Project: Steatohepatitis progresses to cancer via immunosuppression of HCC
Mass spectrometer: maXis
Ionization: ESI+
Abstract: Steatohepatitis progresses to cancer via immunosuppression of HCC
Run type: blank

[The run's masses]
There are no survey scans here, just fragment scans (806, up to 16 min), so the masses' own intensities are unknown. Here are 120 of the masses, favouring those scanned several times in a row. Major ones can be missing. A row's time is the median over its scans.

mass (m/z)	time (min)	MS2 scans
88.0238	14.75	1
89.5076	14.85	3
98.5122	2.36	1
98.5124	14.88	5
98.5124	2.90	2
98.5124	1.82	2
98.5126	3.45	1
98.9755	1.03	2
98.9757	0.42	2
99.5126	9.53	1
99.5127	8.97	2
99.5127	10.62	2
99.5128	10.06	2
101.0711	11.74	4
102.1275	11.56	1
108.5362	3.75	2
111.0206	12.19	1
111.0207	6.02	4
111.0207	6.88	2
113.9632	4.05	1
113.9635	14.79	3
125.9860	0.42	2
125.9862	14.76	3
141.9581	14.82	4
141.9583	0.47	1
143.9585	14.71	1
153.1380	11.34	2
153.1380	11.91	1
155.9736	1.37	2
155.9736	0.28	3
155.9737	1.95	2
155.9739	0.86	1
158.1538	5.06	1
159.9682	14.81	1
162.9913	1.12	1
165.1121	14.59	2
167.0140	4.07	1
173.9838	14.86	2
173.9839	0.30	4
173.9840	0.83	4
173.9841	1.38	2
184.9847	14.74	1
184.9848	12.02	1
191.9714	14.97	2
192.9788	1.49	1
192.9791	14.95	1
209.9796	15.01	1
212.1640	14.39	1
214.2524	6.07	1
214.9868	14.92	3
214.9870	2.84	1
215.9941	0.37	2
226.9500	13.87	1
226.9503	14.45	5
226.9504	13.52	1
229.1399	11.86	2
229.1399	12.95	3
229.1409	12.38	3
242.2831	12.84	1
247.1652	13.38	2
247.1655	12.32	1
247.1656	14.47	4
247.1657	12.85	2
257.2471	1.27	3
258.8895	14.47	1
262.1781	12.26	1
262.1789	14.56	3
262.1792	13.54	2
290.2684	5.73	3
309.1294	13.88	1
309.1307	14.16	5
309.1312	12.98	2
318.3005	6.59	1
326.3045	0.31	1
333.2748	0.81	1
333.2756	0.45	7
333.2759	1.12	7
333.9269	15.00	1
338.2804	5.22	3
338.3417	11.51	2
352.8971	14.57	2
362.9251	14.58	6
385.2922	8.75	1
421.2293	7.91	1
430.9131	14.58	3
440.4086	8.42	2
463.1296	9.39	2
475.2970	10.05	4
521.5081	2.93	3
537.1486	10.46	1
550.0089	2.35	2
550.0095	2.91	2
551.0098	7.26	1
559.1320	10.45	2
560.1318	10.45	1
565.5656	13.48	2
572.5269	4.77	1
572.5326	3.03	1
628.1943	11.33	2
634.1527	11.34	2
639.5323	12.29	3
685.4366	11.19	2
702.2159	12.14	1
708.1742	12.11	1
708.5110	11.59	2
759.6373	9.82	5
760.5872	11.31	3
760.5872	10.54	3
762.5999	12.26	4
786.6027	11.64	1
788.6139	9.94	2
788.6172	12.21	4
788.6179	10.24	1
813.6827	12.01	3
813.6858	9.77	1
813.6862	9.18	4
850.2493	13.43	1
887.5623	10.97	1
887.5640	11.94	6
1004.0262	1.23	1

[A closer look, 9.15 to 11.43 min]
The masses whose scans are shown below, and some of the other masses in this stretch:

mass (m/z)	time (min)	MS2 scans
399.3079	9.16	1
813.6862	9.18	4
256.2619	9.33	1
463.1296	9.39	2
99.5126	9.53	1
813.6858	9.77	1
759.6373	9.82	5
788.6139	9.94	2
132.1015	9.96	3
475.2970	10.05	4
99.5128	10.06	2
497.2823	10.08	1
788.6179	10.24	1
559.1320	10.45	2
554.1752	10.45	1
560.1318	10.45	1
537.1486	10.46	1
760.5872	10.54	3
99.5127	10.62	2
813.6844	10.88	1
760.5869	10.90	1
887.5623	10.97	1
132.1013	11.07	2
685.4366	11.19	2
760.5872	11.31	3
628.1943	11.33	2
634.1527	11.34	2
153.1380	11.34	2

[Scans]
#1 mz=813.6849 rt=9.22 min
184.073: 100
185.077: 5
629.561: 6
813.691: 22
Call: Level 3: SM 42:2;O2 | C47H93N2O6P | [M+H]+.
Annotated peaks:
813.691 precursor
629.561 C38H78O4P+ loss of C9H16N2O2
184.073 C5H15NO4P+

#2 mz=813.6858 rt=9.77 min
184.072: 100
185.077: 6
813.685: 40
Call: Fragments are those of a sphingomyelin. Mass fits SM 42:2;O2, C47H93N2O6P, as [M+H]+.
Annotated peaks:
813.685 precursor
184.072 C5H15NO4P+

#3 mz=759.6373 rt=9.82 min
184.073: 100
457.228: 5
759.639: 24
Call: Fragments are those of a sphingomyelin. Mass fits SM 38:1;O2, C43H87N2O6P, as [M+H]+.
Annotated peaks:
759.639 precursor
184.073 C5H15NO4P+

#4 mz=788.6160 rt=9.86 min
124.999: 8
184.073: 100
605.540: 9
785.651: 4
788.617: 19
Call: PC 36:1, C44H86NO8P, [M+H]+; phosphatidylcholine by its class-specific fragments. Sum composition; the individual chains are not resolved.
Annotated peaks:
788.617 precursor
184.073 C5H15NO4P+
124.999 C2H6O4P+

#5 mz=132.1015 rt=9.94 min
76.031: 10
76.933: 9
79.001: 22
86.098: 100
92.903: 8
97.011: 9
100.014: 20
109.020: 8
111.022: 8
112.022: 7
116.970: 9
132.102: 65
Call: Ion C6H14NO2+, likely [M+H]+ of C6H13NO2; structure open.
Ranked candidates for C6H13NO2 [M+H]+:
Leucine, CC(C)CC(N)C(=O)O: 29%
Isoleucine, CCC(C)C(N)C(=O)O: 4%
none of these: 67%
Annotated peaks:
132.102 precursor
86.098 C5H12N+ loss of CH2O2

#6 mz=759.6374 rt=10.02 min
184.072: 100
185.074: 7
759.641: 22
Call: Lipid: SM 38:1;O2 (C43H87N2O6P, [M+H]+). Sum composition; the individual chains are not resolved.
Annotated peaks:
759.641 precursor
184.072 C5H15NO4P+

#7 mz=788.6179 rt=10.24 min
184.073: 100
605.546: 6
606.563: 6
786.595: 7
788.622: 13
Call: phosphatidylcholine; PC 36:1; C44H86NO8P; [M+H]+.
Annotated peaks:
788.622 precursor
184.073 C5H15NO4P+

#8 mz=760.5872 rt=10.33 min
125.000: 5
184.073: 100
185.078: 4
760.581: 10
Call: [M+H]+ of PC 34:1, C42H82NO8P (rule-based lipid annotation).
Annotated peaks:
760.581 precursor
184.073 C5H15NO4P+
125.000 C2H6O4P+

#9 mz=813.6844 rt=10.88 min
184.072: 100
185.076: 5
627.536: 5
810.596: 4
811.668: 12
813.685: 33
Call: [M+H]+ of SM 42:2;O2, C47H93N2O6P (rule-based lipid annotation).
Annotated peaks:
813.685 precursor
184.072 C5H15NO4P+

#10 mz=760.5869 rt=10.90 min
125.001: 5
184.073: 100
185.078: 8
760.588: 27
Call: PC 34:1, C42H82NO8P, [M+H]+; phosphatidylcholine by its class-specific fragments.
Annotated peaks:
760.588 precursor
184.073 C5H15NO4P+
125.001 C2H6O4P+

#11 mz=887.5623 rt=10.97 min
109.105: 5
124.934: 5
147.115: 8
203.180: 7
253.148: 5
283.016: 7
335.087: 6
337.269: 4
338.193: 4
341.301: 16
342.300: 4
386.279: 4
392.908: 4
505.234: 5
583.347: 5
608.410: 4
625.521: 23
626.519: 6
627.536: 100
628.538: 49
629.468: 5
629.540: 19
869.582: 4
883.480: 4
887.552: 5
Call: Likely the lipid PI 38:4 (C47H83O13P, [M+H]+).
Annotated peaks:
627.536 C41H71O4+
583.347 C31H51O10+
341.301 C21H41O3+
283.016 C15H8O4P+
203.180 C15H23+
147.115 C11H15+

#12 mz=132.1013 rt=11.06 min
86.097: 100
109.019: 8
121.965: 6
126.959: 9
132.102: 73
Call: Ion C6H14NO2+, likely [M+H]+ of C6H13NO2; structure open.
Ranked candidates for C6H13NO2 [M+H]+:
Isoleucine, CCC(C)C(N)C(=O)O: 15%
Leucine, CC(C)CC(N)C(=O)O: 5%
none of these: 80%
Annotated peaks:
132.102 precursor
86.097 C5H12N+ loss of CH2O2

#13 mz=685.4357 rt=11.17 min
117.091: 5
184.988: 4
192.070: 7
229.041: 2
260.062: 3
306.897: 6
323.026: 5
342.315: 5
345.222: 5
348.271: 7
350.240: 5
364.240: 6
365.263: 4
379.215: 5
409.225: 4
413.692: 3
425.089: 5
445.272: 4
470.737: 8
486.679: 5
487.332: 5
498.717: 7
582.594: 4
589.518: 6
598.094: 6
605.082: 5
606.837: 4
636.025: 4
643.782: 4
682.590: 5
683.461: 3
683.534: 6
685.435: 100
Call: The ion is C42H63NaO4P+. This ion alone may not settle the call.

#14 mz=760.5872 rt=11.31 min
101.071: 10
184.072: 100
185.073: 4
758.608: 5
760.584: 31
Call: Fragments are those of a phosphatidylcholine. Mass fits PC 34:1, C42H82NO8P, as [M+H]+.
Annotated peaks:
760.584 precursor
184.072 C5H15NO4P+

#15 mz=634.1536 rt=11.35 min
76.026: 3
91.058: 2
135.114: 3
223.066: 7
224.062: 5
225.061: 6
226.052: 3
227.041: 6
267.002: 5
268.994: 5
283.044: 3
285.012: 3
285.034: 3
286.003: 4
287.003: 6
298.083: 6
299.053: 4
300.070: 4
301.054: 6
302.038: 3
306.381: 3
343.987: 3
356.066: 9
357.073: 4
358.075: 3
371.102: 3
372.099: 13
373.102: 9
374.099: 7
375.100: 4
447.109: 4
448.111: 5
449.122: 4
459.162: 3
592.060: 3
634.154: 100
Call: Formula candidates: C32H28NO13+ 0.18. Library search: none.

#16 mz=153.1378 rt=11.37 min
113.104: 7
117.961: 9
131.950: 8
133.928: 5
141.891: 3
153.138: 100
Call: Tentative composition C9H17N2+. A better scan would help confirm this.

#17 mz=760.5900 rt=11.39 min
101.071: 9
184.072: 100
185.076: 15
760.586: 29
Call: Ion C42H83NO8P+, likely [M+H]+ of C42H82NO8P; structure open.
Annotated peaks:
760.586 precursor
184.072 C5H15NO4P+

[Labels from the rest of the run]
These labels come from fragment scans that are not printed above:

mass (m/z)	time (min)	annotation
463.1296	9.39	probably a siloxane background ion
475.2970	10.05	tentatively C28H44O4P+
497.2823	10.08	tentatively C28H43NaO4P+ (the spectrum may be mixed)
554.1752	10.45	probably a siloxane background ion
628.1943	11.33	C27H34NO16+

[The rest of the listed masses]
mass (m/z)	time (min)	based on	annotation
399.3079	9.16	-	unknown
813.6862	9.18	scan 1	SM 42:2;O2, C47H93N2O6P [M+H]+
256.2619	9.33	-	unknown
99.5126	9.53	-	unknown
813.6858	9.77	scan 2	SM 42:2;O2, C47H93N2O6P [M+H]+
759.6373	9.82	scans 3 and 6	SM 38:1;O2, C43H87N2O6P [M+H]+
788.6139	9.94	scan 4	PC 36:1, C44H86NO8P [M+H]+
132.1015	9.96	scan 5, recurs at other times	probably C6H13NO2 [M+H]+ (perhaps background, or a peak's tail)
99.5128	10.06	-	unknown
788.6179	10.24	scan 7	PC 36:1, C44H86NO8P [M+H]+
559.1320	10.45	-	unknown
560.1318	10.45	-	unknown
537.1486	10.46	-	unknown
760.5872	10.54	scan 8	PC 34:1, C42H82NO8P [M+H]+
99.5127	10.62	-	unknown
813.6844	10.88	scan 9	SM 42:2;O2, C47H93N2O6P [M+H]+
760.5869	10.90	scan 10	PC 34:1, C42H82NO8P [M+H]+
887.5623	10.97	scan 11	likely PI 38:4, C47H83O13P [M+H]+
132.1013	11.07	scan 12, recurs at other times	probably C6H13NO2 [M+H]+ (perhaps background, or a peak's tail)
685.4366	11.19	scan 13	probably C42H63NaO4P+
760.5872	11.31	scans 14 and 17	PC 34:1, C42H82NO8P [M+H]+
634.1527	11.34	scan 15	unknown
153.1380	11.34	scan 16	tentatively C9H17N2+